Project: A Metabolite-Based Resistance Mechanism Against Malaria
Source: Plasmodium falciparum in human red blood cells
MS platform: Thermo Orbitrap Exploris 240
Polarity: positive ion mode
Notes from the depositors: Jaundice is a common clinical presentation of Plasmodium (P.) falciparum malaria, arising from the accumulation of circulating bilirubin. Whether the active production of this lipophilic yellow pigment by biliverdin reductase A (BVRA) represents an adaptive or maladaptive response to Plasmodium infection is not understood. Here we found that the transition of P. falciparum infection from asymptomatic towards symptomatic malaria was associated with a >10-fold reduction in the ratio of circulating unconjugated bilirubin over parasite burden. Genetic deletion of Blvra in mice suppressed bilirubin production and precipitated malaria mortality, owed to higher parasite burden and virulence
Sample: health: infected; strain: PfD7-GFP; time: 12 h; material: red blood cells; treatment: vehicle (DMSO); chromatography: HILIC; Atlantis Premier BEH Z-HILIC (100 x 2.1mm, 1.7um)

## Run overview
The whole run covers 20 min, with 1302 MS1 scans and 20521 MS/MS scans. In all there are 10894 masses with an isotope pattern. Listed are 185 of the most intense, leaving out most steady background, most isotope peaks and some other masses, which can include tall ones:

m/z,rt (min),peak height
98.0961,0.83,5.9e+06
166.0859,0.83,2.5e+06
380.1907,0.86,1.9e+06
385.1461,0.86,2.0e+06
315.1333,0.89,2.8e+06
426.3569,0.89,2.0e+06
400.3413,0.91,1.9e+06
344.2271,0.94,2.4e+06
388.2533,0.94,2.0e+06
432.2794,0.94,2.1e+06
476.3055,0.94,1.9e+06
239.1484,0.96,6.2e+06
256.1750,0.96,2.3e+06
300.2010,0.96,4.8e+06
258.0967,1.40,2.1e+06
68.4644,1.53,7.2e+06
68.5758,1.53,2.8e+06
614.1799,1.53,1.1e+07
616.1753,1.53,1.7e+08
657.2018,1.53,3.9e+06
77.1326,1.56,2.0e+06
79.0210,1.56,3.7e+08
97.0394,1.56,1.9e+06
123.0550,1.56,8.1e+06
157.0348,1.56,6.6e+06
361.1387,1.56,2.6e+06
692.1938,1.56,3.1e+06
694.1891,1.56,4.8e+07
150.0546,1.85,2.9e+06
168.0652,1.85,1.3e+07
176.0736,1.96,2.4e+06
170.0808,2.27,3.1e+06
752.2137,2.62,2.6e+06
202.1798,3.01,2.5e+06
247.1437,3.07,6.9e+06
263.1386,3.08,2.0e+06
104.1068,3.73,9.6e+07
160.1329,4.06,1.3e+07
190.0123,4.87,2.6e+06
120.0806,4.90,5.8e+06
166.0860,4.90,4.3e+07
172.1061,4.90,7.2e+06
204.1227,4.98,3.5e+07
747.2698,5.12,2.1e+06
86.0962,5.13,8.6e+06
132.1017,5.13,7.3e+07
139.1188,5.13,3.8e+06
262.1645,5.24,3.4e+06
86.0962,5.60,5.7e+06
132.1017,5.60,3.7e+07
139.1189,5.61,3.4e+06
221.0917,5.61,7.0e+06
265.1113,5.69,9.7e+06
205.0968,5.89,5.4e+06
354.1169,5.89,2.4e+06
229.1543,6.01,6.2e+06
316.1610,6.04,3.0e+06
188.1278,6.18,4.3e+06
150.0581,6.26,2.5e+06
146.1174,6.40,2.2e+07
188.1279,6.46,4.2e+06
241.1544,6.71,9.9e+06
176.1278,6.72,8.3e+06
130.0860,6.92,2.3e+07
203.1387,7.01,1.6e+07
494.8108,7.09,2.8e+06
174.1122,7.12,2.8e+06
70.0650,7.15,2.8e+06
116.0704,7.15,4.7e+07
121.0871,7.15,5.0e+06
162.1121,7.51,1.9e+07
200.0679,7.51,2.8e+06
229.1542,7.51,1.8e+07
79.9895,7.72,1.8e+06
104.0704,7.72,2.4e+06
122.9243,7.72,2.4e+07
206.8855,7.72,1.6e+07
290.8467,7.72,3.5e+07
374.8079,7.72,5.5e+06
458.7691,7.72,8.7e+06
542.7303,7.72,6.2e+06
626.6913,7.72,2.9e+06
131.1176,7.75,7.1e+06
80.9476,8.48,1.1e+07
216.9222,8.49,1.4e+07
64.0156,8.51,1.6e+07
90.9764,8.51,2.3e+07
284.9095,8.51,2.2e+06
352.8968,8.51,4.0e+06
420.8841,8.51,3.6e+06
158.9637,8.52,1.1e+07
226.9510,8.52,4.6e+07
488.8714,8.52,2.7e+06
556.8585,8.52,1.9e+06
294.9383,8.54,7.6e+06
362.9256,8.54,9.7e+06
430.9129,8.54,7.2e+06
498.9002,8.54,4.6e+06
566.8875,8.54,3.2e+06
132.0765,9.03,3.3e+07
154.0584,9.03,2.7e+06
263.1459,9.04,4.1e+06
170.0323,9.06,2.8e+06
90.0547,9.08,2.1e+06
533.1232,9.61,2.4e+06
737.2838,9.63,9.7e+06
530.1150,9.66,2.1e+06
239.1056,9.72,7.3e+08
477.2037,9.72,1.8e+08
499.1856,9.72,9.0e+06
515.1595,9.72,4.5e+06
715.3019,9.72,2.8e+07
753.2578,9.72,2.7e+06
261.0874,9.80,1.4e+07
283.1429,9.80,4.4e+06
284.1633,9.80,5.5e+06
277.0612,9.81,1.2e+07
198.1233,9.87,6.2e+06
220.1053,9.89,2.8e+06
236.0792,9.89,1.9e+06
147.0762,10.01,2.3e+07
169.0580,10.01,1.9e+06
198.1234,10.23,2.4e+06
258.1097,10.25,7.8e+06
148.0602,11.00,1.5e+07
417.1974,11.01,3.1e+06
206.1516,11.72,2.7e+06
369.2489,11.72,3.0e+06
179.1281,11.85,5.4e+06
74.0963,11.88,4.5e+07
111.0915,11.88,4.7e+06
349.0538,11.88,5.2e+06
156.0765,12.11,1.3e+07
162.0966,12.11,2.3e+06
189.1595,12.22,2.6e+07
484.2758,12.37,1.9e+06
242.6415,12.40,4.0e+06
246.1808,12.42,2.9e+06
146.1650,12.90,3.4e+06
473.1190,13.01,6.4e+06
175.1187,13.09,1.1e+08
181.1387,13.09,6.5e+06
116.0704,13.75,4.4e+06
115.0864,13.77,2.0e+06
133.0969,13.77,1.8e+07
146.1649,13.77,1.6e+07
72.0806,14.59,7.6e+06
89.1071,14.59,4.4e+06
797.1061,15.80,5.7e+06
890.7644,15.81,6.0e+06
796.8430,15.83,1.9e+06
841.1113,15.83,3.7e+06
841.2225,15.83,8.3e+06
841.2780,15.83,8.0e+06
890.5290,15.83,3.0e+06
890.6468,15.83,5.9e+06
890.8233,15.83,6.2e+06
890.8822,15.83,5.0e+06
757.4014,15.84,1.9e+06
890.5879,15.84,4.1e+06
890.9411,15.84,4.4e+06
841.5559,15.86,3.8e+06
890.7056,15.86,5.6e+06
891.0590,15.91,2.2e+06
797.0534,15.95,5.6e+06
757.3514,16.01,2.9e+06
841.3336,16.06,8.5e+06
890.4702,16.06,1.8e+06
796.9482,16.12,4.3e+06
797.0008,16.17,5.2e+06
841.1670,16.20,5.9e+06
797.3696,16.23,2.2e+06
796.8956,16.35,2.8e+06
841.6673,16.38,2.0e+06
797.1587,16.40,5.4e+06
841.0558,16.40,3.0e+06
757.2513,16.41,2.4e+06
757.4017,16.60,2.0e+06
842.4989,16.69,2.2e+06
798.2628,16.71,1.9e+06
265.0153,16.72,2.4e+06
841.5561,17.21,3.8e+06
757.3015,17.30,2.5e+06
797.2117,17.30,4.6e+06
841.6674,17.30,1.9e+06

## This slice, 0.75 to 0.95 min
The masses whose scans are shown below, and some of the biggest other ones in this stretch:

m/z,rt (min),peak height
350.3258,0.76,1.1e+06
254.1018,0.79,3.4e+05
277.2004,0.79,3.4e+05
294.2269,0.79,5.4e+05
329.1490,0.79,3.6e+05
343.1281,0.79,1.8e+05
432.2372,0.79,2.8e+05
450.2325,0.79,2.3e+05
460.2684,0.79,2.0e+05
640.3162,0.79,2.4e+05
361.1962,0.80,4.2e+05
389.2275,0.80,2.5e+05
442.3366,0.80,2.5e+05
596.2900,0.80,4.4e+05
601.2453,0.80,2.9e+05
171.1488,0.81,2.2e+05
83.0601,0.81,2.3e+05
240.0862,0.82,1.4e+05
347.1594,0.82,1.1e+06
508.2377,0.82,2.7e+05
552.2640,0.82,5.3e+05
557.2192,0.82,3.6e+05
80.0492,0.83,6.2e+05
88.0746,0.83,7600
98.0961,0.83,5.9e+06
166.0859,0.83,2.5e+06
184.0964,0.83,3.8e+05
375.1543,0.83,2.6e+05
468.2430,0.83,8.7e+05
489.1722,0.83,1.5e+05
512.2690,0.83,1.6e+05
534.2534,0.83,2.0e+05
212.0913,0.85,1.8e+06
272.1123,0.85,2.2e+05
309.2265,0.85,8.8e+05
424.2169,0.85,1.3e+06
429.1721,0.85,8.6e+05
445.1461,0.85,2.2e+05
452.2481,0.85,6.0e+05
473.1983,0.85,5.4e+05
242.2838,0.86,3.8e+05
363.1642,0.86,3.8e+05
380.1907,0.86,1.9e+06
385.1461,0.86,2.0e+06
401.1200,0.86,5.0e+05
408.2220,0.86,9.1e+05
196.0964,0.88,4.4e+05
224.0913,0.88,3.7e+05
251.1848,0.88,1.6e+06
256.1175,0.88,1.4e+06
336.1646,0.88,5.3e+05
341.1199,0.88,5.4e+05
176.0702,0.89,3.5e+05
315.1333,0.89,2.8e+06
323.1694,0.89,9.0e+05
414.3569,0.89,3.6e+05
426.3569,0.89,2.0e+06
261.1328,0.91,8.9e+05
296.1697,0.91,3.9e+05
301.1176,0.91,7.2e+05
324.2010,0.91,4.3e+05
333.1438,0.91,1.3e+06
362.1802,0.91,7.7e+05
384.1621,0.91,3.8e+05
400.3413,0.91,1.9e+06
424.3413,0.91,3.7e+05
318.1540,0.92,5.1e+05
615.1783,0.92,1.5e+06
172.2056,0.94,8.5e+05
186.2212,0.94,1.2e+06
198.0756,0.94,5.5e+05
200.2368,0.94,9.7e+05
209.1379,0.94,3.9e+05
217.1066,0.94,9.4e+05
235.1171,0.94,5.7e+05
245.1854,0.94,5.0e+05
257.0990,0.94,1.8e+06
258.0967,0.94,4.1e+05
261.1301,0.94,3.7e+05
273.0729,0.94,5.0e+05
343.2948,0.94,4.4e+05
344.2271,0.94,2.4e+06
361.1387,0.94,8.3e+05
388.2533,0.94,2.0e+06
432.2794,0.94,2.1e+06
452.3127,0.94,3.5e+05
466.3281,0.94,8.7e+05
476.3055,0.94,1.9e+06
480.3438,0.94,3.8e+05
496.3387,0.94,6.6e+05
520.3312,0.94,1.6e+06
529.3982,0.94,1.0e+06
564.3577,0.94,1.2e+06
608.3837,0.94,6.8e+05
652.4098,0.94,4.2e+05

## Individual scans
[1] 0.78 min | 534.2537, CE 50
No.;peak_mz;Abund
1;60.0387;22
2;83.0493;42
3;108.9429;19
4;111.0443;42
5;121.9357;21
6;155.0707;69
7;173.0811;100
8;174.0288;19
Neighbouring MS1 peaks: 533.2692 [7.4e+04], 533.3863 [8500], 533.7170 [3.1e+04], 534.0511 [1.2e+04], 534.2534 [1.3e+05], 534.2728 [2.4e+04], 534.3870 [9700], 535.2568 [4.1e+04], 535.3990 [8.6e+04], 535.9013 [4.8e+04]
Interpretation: The ion is C24H40NO12+. This ion alone may not settle the call. (p = 0.93).
Peak formulas, by exact mass: 173.0811 C8H13O4+; 155.0707 C8H11O3+; 111.0443 C6H7O2+; 83.0493 C5H7O+

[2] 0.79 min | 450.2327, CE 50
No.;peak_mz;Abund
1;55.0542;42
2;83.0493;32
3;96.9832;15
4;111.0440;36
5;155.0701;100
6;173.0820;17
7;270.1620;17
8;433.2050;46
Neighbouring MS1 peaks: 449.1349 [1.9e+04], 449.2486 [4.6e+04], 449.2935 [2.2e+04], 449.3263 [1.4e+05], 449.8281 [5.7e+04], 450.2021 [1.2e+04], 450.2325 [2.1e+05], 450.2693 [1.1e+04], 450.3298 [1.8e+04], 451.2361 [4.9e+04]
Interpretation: Tentatively 1,4,7,14,17,20-hexaoxacyclohexacosane-8,13,21,26-tetrone, O=C1CCCCC(=O)OCCOCCOC(=O)CCCCC(=O)OCCOCCO1 (C20H32O10, [M+NH4]+). (p = 0.56).
Peak formulas, by exact mass: 270.1620 C18H22O2+•; 155.0701 C8H11O3+; 111.0440 C6H7O2+; 83.0493 C5H7O+; 55.0542 C4H7+
Ranked candidates for C20H32O10 [M+NH4]+: 56% 1,4,7,14,17,20-hexaoxacyclohexacosane-8,13,21,26-tetrone, O=C1CCCCC(=O)OCCOCCOC(=O)CCCCC(=O)OCCOCCO1; 44% none of these

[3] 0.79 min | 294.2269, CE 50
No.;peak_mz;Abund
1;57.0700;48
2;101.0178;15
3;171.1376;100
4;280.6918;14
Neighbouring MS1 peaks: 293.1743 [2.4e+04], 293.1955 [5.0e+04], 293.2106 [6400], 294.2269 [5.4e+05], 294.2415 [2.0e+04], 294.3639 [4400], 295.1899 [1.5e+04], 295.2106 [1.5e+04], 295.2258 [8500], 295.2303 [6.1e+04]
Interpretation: Best ion formula, uncertain: C14H32NO5+. Much of the strong signal is not assigned to this ion.

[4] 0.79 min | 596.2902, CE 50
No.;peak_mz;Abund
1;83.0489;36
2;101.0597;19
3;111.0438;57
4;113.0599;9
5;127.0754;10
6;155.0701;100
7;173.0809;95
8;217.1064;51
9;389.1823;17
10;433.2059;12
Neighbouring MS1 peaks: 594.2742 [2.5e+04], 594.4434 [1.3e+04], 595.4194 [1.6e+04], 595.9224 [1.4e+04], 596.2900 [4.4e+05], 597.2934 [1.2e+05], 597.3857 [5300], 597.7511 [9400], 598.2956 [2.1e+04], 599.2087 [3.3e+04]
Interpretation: Likely formula C26H42O14 ([M+NH4]+, ion C26H46NO14+). (p = 0.89). Likely class: Carboxylic acids and derivatives.
Peak formulas, by exact mass: 433.2059 C20H33O10+; 217.1064 C10H17O5+; 173.0809 C8H13O4+; 155.0701 C8H11O3+; 127.0754 C7H11O2+; 113.0599 C6H9O2+; 111.0438 C6H7O2+; 101.0597 C5H9O2+; 83.0489 C5H7O+
Ranked candidates for C26H42O14 [M+NH4]+: 19% O=C(O)CCCCC(=O)OCCOCCOC(=O)CCCCC(=O)OCCOCCOC(=O)CCCCC(=O)O (in silico); 81% none of these

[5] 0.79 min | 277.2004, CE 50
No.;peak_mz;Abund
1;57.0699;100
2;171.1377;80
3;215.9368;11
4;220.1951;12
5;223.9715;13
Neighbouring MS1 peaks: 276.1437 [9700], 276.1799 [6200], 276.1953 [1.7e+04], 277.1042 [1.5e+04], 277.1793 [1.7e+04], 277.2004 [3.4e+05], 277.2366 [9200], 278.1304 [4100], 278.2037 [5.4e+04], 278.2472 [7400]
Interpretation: The ion is C14H29O5+. (p = 0.96).
Peak formulas, by exact mass: 171.1377 C10H19O2+; 57.0699 C4H9+

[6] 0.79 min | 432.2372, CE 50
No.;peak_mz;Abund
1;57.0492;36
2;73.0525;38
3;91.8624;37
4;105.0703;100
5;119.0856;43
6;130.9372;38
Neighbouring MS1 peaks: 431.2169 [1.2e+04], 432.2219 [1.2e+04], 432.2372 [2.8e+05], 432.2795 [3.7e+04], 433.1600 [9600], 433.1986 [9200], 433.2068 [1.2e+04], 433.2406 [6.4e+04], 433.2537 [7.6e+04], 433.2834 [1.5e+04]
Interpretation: Best ion formula, uncertain: C24H34NO6+. This scan alone may not settle the call. (p = 0.87).
Peak formulas, by exact mass: 119.0856 C9H11+; 105.0703 C8H9+

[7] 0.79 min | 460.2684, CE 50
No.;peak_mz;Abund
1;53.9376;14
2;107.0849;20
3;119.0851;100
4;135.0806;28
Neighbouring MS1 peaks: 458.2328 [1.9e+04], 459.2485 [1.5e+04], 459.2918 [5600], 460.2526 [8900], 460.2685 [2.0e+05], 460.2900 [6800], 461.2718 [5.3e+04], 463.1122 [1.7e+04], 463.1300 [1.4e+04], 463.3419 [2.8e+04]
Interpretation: Best ion formula, uncertain: C26H38NO6+. This scan alone may not settle the call. (p = 0.70).
Peak formulas, by exact mass: 135.0806 C9H11O+; 119.0851 C9H11+; 107.0849 C8H11+

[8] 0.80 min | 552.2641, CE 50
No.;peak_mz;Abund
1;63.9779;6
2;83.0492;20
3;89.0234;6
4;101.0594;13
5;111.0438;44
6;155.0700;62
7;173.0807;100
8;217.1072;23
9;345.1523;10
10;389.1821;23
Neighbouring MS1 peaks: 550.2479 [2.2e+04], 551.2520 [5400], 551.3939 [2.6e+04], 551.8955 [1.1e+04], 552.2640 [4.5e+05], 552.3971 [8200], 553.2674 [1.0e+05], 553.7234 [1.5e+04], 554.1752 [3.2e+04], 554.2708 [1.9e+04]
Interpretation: The ion is C24H42NO13+. (p = 0.98). Likely class: Carboxylic acids and derivatives.
Peak formulas, by exact mass: 389.1821 C21H27NO6+•; 217.1072 C10H17O5+; 173.0807 C8H13O4+; 155.0700 C8H11O3+; 111.0438 C6H7O2+; 101.0594 C5H9O2+; 89.0234 C3H5O3+; 83.0492 C5H7O+

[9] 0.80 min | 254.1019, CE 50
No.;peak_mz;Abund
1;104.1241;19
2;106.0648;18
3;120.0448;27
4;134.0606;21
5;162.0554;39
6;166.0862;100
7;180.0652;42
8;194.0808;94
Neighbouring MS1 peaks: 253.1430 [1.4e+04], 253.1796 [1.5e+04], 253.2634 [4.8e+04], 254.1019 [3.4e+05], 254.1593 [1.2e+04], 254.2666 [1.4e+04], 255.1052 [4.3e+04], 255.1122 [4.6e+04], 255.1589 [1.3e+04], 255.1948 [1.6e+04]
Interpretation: The ion is C12H16NO5+. (p = 1.00).
Peak formulas, by exact mass: 194.0808 C10H12NO3+; 180.0652 C9H10NO3+; 166.0862 C9H12NO2+; 162.0554 C9H8NO2+; 134.0606 C8H8NO+; 120.0448 C7H6NO+; 106.0648 C7H8N+

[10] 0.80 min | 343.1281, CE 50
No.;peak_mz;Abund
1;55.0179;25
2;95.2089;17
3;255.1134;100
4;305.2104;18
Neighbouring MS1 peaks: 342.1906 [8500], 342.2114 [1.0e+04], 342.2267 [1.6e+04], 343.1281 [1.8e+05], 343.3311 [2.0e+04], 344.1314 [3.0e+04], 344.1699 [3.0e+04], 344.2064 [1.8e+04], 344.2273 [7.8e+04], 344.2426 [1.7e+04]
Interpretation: The ion is C18H19N2O5+. This scan alone may not settle the call. (p = 0.95).
Peak formulas, by exact mass: 255.1134 C15H15N2O2+; 55.0179 C3H3O+

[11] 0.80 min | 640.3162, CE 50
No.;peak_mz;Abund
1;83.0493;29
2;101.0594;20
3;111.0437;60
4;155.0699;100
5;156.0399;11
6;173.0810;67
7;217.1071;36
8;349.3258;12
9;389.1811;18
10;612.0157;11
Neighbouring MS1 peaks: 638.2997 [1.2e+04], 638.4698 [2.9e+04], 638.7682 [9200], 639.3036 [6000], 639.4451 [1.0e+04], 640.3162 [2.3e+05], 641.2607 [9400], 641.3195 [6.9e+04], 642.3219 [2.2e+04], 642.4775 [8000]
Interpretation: Likely formula C28H46O15 ([M+NH4]+, ion C28H50NO15+). (p = 0.76).
Peak formulas, by exact mass: 389.1811 C18H29O9+; 217.1071 C10H17O5+; 173.0810 C8H13O4+; 155.0699 C8H11O3+; 111.0437 C6H7O2+; 101.0594 C5H9O2+; 83.0493 C5H7O+

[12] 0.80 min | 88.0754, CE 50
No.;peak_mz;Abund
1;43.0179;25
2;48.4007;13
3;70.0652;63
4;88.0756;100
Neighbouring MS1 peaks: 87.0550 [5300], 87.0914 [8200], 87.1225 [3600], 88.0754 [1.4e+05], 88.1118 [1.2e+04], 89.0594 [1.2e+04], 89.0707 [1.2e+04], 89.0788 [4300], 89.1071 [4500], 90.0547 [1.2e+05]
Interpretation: Likely formula C4H9NO ([M+H]+, ion C4H10NO+). (p = 0.88).
Peak formulas, by exact mass: 88.0756 C4H10NO+ (precursor); 70.0652 C4H8N+; 43.0179 C2H3O+
Ranked candidates for C4H9NO [M+H]+: 12% Dimethylacetamide, CC(=O)N(C)C; 7% 3-aminobutan-2-one, CC(=O)C(C)N; 4% pyrrolidin-3-ol, OC1CCNC1; 3% 2-(1-Aziridinyl)ethanol, OCCN1CC1; 74% none of these

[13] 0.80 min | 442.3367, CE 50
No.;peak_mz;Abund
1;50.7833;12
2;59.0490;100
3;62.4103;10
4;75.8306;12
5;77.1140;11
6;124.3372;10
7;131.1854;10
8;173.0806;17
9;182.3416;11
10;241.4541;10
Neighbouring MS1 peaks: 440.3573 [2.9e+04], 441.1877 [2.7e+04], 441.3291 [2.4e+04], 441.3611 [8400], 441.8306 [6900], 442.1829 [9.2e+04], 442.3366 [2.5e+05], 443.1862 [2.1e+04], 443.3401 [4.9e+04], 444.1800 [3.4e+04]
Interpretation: Tentatively PPG (7), CC(O)COC(C)COC(C)COC(C)COC(C)COC(C)COC(C)CO (C21H44O8, [M+NH4]+). This scan alone may not settle the call. (p = 0.53).
Peak formulas, by exact mass: 173.0806 C8H13O4+; 59.0490 C3H7O+
Ranked candidates for C21H44O8 [M+NH4]+: 53% PPG (7), CC(O)COC(C)COC(C)COC(C)COC(C)COC(C)COC(C)CO; 47% none of these

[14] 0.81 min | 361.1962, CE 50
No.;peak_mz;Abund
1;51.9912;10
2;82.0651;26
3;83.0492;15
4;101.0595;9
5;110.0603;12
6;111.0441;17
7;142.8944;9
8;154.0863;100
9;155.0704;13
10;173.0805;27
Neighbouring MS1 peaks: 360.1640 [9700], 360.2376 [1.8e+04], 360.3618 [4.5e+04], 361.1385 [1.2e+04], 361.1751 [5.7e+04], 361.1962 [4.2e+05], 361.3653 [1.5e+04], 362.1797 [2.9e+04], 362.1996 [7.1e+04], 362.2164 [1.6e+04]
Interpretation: Formula C16H28N2O7 ([M+H]+), rings plus double bonds: 4. No structure assigned.
Peak formulas, by exact mass: 173.0805 C8H13O4+; 155.0704 C8H11O3+; 154.0863 C8H12NO2+; 111.0441 C6H7O2+; 110.0603 C6H8NO+; 101.0595 C5H9O2+; 83.0492 C5H7O+; 82.0651 C5H8N+

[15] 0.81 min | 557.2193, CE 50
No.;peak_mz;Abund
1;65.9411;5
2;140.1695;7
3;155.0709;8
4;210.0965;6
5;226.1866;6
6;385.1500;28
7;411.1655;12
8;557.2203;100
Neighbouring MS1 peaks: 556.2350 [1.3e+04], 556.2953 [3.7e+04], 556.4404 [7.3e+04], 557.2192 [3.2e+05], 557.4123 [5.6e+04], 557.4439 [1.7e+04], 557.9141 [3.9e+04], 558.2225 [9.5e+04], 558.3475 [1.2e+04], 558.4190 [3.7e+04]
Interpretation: Likely formula C24H38O13 ([M+Na]+, ion C24H38NaO13+). (p = 0.92). Likely class: Carboxylic acids and derivatives. This ion alone may not settle the call.
Peak formulas, by exact mass: 557.2203 C24H38NaO13+ (precursor); 411.1655 C20H27O9+; 385.1500 C18H25O9+; 155.0709 C8H11O3+

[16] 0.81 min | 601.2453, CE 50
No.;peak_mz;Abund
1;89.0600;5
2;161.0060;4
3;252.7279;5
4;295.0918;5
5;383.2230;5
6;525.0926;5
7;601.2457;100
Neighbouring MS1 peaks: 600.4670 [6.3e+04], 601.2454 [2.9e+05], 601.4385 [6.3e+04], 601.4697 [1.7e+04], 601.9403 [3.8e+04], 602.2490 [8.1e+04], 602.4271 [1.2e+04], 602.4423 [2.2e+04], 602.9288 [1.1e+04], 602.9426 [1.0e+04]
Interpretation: Elutes with scan 4, and together they fit one molecule, C26H42O14, as [M+NH4]+ there and [M+Na]+ here. So this ion is probably C26H42NaO14+.

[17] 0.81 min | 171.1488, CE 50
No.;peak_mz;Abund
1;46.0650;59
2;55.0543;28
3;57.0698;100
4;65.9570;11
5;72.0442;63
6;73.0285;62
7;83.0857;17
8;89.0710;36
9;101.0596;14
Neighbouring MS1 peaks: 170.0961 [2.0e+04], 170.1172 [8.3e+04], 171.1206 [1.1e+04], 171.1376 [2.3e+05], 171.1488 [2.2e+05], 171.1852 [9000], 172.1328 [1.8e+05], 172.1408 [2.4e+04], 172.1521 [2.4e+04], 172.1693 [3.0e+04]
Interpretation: Tentatively 3-Cyclohexyl-1,1-dimethylurea, CN(C)C(=O)NC1CCCCC1 (C9H18N2O, [M+H]+). (p = 0.53) The spectrum may be mixed.
Peak formulas, by exact mass: 89.0710 C3H9N2O+; 83.0857 C6H11+; 72.0442 C3H6NO+; 57.0698 C4H9+; 55.0543 C4H7+; 46.0650 C2H8N+
Ranked candidates for C9H18N2O [M+H]+: 53% 3-Cyclohexyl-1,1-dimethylurea, CN(C)C(=O)NC1CCCCC1; 5% N,N,4,4,6-pentamethyl-5,6-dihydro-1,3-oxazin-2-amine, CC1CC(C)(C)N=C(N(C)C)O1; 42% none of these

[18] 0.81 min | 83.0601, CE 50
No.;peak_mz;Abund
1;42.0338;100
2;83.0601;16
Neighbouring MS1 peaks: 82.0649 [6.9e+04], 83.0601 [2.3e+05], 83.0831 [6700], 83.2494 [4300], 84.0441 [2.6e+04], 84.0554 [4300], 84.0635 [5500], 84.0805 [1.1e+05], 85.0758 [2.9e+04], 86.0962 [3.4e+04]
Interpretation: The ion is C4H7N2+. This scan alone may not settle the call. (p = 0.98).
Peak formulas, by exact mass: 83.0601 C4H7N2+ (precursor); 42.0338 C2H4N+

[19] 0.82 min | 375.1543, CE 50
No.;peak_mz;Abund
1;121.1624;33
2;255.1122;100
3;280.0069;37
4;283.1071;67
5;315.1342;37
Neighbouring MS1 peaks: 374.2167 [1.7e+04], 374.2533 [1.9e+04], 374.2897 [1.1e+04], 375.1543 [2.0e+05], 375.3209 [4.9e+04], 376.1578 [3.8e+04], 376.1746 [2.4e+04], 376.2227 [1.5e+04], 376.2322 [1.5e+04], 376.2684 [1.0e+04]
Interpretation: Best ion formula, uncertain: C19H23N2O6+. (p = 0.52).
Peak formulas, by exact mass: 315.1342 C17H19N2O4+; 283.1071 C16H15N2O3+; 255.1122 C15H15N2O2+
Ranked candidates for C19H22N2O6 [M+H]+: 28% COC(=O)C1CCC(C(=O)OC)N(CCN2C(=O)c3ccccc3C2=O)C1; 72% none of these

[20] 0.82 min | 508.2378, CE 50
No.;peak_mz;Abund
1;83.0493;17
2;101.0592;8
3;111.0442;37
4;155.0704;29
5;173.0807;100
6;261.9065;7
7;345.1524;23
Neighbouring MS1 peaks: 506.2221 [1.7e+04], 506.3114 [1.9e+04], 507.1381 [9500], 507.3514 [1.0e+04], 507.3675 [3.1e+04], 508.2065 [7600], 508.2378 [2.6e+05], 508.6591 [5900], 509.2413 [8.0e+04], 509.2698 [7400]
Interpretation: Likely formula C22H34O12 ([M+NH4]+, ion C22H38NO12+). (p = 0.87). Likely class: Carboxylic acids and derivatives.
Peak formulas, by exact mass: 173.0807 C8H13O4+; 155.0704 C8H11O3+; 111.0442 C6H7O2+; 101.0592 C5H9O2+; 83.0493 C5H7O+
Ranked candidates for C22H34O12 [M+NH4]+: 19% O=C(O)CCCCC(=O)OCCOC(=O)CCCCC(=O)OCCOC(=O)CCCCC(=O)O (in silico); 3% bis[2-[2-(4-oxobutanoyloxy)ethoxy]ethyl] hexanedioate, O=CCCC(=O)OCCOCCOC(=O)CCCCC(=O)OCCOCCOC(=O)CCC=O; 78% none of these

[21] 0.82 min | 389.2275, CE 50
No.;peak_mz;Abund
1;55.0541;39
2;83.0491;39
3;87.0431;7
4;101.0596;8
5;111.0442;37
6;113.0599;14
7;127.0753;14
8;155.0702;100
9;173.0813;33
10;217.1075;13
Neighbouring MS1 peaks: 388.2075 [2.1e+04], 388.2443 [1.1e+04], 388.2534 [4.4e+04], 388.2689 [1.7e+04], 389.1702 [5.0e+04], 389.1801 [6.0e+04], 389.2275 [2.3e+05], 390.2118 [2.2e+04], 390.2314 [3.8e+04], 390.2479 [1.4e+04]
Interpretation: Low-mass fragments fit 155.0702 C8H11O3+, 127.0753 C7H11O2+, 113.0599 C6H9O2+, 111.0442 C6H7O2+, 101.0596 C5H9O2+, 83.0491 C5H7O+, 55.0541 C4H7+. No formula scored well. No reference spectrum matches.

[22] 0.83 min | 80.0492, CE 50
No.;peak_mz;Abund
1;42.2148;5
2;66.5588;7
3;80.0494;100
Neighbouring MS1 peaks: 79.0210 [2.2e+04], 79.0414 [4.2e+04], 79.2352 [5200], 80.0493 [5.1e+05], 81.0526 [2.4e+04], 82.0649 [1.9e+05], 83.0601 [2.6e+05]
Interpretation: The ion is C5H6N+. Possibly formed in the source.

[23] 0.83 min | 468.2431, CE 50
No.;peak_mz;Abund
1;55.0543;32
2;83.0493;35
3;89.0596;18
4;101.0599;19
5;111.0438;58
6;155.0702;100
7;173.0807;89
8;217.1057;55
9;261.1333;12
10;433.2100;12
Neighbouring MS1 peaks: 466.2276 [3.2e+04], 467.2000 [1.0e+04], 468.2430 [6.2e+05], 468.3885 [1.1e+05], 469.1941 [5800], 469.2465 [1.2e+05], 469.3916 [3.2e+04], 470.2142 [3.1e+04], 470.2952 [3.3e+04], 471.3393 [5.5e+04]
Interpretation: Likely formula C20H34O11 ([M+NH4]+, ion C20H38NO11+). (p = 0.93). Likely class: Carboxylic acids and derivatives.
Peak formulas, by exact mass: 261.1333 C12H21O6+; 173.0807 C8H13O4+; 155.0702 C8H11O3+; 111.0438 C6H7O2+; 101.0599 C5H9O2+; 89.0596 C4H9O2+; 83.0493 C5H7O+; 55.0543 C4H7+
Ranked candidates for C20H34O11 [M+NH4]+: 7% O=C(O)CCCCC(=O)OCCOCCOCCOCCOC(=O)CCCCC(=O)O; 5% O=C(CCCCC(=O)OCCOCCOC(=O)CCCCC(=O)OCCO)OCCO (in silico); 88% none of these

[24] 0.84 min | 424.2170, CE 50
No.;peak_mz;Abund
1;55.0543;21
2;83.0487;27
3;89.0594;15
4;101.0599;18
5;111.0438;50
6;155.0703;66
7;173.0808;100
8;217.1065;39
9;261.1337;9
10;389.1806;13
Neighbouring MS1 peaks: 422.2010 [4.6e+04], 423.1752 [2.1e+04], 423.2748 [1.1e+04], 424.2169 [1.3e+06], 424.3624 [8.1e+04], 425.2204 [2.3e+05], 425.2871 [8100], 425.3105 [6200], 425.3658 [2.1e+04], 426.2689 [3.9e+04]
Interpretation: Likely formula C18H30O10 ([M+NH4]+, ion C18H34NO10+). (p = 0.97). Likely class: Carboxylic acids and derivatives.
Peak formulas, by exact mass: 389.1806 C18H29O9+; 261.1337 C12H21O6+; 217.1065 C10H17O5+; 173.0808 C8H13O4+; 155.0703 C8H11O3+; 111.0438 C6H7O2+; 101.0599 C5H9O2+; 89.0594 C4H9O2+; 83.0487 C5H7O+; 55.0543 C4H7+
Ranked candidates for C18H30O10 [M+NH4]+: 30% O=C(O)CCCCC(=O)OCCOCCOCCOC(=O)CCCCC(=O)O; 5% O=C(CCCCC(=O)OCCOC(=O)CCCCC(=O)OCCO)OCCO; 3% O=C(O)CCCCC(=O)OCCOCCOC(=O)CCCCC(=O)OCCO (in silico); 62% none of these

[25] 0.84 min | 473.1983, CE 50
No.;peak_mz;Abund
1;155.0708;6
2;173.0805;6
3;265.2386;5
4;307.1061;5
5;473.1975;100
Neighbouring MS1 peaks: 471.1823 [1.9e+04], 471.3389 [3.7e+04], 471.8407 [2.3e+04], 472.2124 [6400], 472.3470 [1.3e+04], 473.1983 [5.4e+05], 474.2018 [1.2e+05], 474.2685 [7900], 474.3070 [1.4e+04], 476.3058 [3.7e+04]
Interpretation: Elutes with scan 23, and the two masses fit one molecule, C20H34O11, as [M+NH4]+ there and [M+Na]+ here. The ion is then C20H34NaO11+.
Peak formulas, by exact mass: 473.1975 C20H34NaO11+ (precursor); 173.0805 C8H13O4+; 155.0708 C8H11O3+

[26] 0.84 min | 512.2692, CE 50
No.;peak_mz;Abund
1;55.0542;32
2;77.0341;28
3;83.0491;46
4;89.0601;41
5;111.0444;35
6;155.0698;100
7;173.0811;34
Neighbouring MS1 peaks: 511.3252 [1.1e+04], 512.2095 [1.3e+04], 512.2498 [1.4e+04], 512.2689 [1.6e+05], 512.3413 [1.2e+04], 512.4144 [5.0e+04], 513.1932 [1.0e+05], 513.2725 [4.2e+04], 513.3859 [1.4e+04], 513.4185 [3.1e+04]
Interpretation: Formula only (level 4): ion C22H42NO12+; adduct uncertain.
Peak formulas, by exact mass: 173.0811 C8H13O4+; 155.0698 C8H11O3+; 111.0444 C6H7O2+; 89.0601 C4H9O2+; 83.0491 C5H7O+; 55.0542 C4H7+

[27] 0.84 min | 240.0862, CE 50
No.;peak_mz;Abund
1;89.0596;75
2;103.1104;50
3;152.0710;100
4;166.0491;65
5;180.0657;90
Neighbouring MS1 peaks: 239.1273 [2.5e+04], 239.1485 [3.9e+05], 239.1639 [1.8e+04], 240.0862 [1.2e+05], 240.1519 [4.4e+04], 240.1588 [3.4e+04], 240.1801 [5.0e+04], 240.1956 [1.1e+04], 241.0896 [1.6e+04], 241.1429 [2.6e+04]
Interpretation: The ion is C11H14NO5+. (p = 0.99).
Peak formulas, by exact mass: 180.0657 C9H10NO3+; 166.0491 C8H8NO3+; 152.0710 C8H10NO2+; 89.0596 C4H9O2+

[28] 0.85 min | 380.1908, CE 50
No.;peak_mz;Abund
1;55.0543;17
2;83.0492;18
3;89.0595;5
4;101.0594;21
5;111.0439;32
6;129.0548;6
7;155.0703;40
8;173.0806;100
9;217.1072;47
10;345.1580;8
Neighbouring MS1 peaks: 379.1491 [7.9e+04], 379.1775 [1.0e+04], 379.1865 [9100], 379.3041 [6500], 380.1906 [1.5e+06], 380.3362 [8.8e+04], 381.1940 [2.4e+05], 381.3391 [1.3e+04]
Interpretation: [M+NH4]+ of C16H26O9, probably O=C(O)CCCCC(=O)OCCOCCOC(=O)CCCCC(=O)O. (p = 0.78). Likely class: Carboxylic acids and derivatives.
Peak formulas, by exact mass: 217.1072 C10H17O5+; 173.0806 C8H13O4+; 155.0703 C8H11O3+; 129.0548 C6H9O3+; 111.0439 C6H7O2+; 101.0594 C5H9O2+; 89.0595 C4H9O2+; 83.0492 C5H7O+; 55.0543 C4H7+
Ranked candidates for C16H26O9 [M+NH4]+: 78% O=C(O)CCCCC(=O)OCCOCCOC(=O)CCCCC(=O)O; 22% none of these

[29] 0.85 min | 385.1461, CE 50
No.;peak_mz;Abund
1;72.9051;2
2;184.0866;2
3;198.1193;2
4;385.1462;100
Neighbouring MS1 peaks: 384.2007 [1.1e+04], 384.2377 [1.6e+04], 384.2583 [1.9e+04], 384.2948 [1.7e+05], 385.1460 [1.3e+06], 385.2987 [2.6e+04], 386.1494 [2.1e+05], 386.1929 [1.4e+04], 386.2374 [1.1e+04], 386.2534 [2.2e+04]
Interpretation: Elutes with scan 28, and the two masses fit one molecule, C16H26O9, as [M+NH4]+ there and [M+Na]+ here. The ion is then C16H26NaO9+.

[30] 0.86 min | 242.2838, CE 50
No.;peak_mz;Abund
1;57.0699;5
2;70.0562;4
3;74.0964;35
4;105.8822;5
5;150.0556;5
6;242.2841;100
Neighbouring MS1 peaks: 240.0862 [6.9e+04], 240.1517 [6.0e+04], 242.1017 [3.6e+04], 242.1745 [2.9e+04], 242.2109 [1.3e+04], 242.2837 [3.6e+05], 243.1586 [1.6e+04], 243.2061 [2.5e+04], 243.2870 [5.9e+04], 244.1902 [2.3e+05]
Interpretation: The ion is C16H36N+. (p = 1.00). Likely class: Organonitrogen compounds.
Peak formulas, by exact mass: 242.2841 C16H36N+ (precursor); 74.0964 C4H12N+; 57.0699 C4H9+

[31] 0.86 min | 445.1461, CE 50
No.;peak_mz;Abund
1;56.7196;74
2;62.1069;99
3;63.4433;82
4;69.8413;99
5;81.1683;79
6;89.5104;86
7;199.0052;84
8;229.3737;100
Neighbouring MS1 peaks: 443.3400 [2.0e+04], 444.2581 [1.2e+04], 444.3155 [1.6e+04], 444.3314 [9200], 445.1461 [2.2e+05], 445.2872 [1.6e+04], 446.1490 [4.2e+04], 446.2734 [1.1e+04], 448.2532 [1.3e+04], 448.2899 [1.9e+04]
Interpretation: Comes out with scan 24, and the two masses fit one molecule, C18H30O10, as [M+NH4]+ there and [M+K]+ here. That would make the ion C18H30KO10+.

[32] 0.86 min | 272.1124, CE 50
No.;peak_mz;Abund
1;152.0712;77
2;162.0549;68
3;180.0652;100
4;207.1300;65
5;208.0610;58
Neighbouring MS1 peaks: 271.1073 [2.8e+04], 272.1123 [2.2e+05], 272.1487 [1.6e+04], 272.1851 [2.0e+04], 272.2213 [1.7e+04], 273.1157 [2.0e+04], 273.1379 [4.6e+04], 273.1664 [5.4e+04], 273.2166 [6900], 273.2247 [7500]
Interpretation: The ion is C12H18NO6+. (p = 0.95).
Peak formulas, by exact mass: 208.0610 C10H10NO4+; 180.0652 C9H10NO3+; 162.0549 C9H8NO2+; 152.0712 C8H10NO2+

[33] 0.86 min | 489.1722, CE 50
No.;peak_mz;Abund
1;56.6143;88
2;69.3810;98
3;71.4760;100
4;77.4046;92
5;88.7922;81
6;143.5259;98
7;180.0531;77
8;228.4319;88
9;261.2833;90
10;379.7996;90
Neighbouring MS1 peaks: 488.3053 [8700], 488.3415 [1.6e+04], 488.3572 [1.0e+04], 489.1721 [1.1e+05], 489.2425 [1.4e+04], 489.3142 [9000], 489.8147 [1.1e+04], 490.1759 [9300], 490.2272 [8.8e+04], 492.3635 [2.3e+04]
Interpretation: Comes out with scan 23, and together they fit one molecule, C20H34O11, as [M+NH4]+ there and [M+K]+ here. So this ion is probably C20H34KO11+.

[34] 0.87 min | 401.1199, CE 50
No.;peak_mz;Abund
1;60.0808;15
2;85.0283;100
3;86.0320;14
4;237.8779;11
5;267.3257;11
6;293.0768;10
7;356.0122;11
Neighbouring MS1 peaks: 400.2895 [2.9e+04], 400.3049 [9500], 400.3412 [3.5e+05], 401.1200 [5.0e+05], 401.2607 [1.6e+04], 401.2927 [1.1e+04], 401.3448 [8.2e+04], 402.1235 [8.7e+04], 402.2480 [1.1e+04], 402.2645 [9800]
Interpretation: Elutes with scan 28, and together they fit one molecule, C16H26O9, as [M+NH4]+ there and [M+K]+ here. Tentatively O=C(O)CCCCC(=O)OCCOCCOC(=O)CCCCC(=O)O (C16H26O9, [M+K]+). (p = 0.51). Likely class: Carboxylic acids and derivatives. This ion alone may not settle the call.
Peak formulas, by exact mass: 85.0283 C4H5O2+

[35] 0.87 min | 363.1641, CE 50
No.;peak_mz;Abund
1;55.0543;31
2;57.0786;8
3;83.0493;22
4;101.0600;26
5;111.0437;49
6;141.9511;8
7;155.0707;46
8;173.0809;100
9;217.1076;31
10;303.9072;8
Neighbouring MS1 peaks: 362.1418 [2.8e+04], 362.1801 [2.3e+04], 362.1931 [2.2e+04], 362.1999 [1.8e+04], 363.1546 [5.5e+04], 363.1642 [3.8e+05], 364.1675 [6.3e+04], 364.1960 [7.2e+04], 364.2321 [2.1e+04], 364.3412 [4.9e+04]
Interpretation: Comes out with scan 28, and the two masses fit one molecule, C16H26O9, as [M+NH4]+ there and [M+H]+ here. Tentatively O=C(O)CCCCC(=O)OCCOCCOC(=O)CCCCC(=O)O (C16H26O9, [M+H]+). (p = 0.53). Likely class: Carboxylic acids and derivatives.
Peak formulas, by exact mass: 217.1076 C10H17O5+; 173.0809 C8H13O4+; 155.0707 C8H11O3+; 111.0437 C6H7O2+; 101.0600 C5H9O2+; 83.0493 C5H7O+; 55.0543 C4H7+
Ranked candidates for C16H26O9 [M+H]+: 53% O=C(O)CCCCC(=O)OCCOCCOC(=O)CCCCC(=O)O; 47% none of these

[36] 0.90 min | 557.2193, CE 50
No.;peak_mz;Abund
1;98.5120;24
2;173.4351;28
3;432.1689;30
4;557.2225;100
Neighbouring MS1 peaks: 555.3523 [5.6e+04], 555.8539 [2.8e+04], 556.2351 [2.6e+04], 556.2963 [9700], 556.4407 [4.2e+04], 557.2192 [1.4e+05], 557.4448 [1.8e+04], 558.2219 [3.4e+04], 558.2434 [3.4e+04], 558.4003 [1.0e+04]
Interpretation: The ion is C24H38NaO13+. This ion alone may not settle the call.

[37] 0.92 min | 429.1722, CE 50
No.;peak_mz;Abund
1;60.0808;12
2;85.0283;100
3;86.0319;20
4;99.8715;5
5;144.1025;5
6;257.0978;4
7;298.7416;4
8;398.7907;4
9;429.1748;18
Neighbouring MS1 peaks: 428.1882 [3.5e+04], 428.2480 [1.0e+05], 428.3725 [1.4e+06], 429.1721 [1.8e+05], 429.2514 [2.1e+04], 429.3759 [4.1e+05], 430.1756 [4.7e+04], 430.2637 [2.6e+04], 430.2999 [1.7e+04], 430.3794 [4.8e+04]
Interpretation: Elutes with scan 24, and the two masses fit one molecule, C18H30O10, as [M+NH4]+ there and [M+Na]+ here. That would make the ion C18H30NaO10+.
Peak formulas, by exact mass: 429.1748 C18H30NaO10+ (precursor); 85.0283 C4H5O2+

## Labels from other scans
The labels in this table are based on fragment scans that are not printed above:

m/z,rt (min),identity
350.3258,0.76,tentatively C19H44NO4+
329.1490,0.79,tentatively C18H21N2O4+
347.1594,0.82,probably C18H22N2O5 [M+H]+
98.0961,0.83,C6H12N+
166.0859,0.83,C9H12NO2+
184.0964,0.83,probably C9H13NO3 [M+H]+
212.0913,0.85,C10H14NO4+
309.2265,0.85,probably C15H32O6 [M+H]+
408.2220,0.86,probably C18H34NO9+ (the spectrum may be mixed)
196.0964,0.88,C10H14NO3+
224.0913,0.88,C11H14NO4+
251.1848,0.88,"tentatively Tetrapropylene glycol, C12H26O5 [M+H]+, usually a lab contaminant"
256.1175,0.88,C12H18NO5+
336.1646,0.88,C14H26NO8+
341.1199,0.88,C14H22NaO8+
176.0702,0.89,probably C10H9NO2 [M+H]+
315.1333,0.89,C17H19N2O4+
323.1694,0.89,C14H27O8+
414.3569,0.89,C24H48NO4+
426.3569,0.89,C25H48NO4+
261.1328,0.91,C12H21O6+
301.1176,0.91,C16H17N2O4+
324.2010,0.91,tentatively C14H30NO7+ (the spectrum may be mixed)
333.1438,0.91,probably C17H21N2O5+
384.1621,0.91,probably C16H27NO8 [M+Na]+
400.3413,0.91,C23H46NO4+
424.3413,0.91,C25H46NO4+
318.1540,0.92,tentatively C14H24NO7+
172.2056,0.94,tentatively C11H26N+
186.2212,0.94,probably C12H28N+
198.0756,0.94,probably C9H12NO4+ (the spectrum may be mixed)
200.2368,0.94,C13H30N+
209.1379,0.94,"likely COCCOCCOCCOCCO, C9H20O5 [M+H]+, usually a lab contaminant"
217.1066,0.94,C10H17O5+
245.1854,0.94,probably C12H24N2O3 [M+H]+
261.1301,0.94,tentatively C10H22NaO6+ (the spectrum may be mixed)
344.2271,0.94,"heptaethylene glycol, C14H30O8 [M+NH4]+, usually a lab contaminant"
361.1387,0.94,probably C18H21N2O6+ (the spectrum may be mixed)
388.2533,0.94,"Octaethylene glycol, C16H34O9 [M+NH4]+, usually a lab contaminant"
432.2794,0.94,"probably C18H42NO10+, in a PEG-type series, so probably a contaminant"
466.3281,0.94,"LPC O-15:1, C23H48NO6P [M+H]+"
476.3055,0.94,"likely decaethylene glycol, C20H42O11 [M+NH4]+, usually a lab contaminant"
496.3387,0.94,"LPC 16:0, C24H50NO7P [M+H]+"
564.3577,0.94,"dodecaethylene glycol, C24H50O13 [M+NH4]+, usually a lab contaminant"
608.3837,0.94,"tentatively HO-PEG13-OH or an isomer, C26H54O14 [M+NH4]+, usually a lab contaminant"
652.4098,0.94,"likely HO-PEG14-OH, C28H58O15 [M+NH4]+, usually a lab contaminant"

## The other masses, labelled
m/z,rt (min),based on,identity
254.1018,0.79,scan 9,C12H16NO5+
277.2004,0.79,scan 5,C14H29O5+
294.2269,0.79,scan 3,tentatively C14H32NO5+ (the spectrum may be mixed)
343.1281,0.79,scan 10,probably C18H19N2O5+
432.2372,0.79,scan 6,tentatively C24H34NO6+
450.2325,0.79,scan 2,"tentatively 1,4,7,14,17,20-hexaoxacyclohexacosane-8,13,21,26-tetrone, C20H32O10 [M+NH4]+, usually a lab contaminant"
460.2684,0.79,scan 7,tentatively C26H38NO6+
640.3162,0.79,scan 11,probably C28H46O15 [M+NH4]+
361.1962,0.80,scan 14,probably C16H28N2O7 [M+H]+
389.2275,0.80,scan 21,unassigned
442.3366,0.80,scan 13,"tentatively PPG (7), C21H44O8 [M+NH4]+, usually a lab contaminant"
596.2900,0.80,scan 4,probably C26H42O14 [M+NH4]+
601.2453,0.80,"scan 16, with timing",probably [M+Na]+ of the molecule that gives 596.2900 (C26H42O14)
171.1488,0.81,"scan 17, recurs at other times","tentatively 3-Cyclohexyl-1,1-dimethylurea, C9H18N2O [M+H]+ (the spectrum may be mixed) (perhaps background, or a peak's tail)"
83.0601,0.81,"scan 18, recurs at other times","probably C4H7N2+ (perhaps background, or a peak's tail)"
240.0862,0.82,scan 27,C11H14NO5+
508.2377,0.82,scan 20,probably C22H34O12 [M+NH4]+
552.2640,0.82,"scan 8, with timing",probably [M+NH4]+ of the molecule that gives 557.2192 (C24H38O13)
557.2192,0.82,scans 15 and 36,probably C24H38O13 [M+Na]+
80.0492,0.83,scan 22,probably C5H6N+
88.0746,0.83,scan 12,probably C4H9NO [M+H]+
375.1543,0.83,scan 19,tentatively C19H23N2O6+
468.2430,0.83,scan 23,probably C20H34O11 [M+NH4]+
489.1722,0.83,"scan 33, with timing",probably [M+K]+ of the molecule that gives 468.2430 (C20H34O11)
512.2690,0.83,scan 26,C22H42NO12+
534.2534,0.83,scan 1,probably C24H40NO12+
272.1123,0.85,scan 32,C12H18NO6+
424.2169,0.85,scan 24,probably C18H30O10 [M+NH4]+
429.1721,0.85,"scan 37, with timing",probably [M+Na]+ of the molecule that gives 424.2169 (C18H30O10)
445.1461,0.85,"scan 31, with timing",probably [M+K]+ of the molecule that gives 424.2169 (C18H30O10)
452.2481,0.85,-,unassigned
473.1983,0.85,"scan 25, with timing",probably [M+Na]+ of the molecule that gives 468.2430 (C20H34O11)
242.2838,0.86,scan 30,C16H36N+
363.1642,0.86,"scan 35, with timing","probably [M+H]+ of the molecule that gives 380.1907 (likely O=C(O)CCCCC(=O)OCCOCCOC(=O)CCCCC(=O)O), usually a lab contaminant"
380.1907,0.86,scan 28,"likely O=C(O)CCCCC(=O)OCCOCCOC(=O)CCCCC(=O)O, C16H26O9 [M+NH4]+, usually a lab contaminant"
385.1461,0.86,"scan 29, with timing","probably [M+Na]+ of the molecule that gives 380.1907 (likely O=C(O)CCCCC(=O)OCCOCCOC(=O)CCCCC(=O)O), usually a lab contaminant"
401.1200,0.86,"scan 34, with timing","probably [M+K]+ of the molecule that gives 380.1907 (likely O=C(O)CCCCC(=O)OCCOCCOC(=O)CCCCC(=O)O), usually a lab contaminant"
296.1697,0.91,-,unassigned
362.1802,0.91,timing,probably [M+H]+ of the molecule that gives 384.1621 (C16H27NO8)
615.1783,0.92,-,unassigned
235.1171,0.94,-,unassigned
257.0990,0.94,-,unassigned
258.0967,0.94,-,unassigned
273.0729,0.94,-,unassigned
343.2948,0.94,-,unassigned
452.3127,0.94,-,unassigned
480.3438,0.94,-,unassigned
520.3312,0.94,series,"likely a PEG-type polymer or detergent, one of a series 44.026 Da apart in neutral mass"
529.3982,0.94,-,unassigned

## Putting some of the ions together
- At 0.80 min, 2 masses probably come from one molecule, C26H42O14: 596.2900 [M+NH4]+ and 601.2453 [M+Na]+.
- At 0.82 min, 2 masses probably come from one molecule, C24H38O13: 557.2192 [M+Na]+ and 552.2640 [M+NH4]+.
- At 0.83 min, 3 masses probably come from one molecule, C20H34O11: 468.2430 [M+NH4]+, 473.1983 [M+Na]+ and 489.1722 [M+K]+.
- At 0.85 min, 3 masses probably come from one molecule, C18H30O10: 424.2169 [M+NH4]+, 429.1721 [M+Na]+ and 445.1461 [M+K]+.
- At 0.86 min, 4 masses probably come from one molecule, likely O=C(O)CCCCC(=O)OCCOCCOC(=O)CCCCC(=O)O (C16H26O9), usually a lab contaminant: 380.1907 [M+NH4]+, 363.1642 [M+H]+, 385.1461 [M+Na]+ and 401.1200 [M+K]+.
- At 0.91 min, 2 masses probably come from one molecule, C16H27NO8: 384.1621 [M+Na]+ and 362.1802 [M+H]+.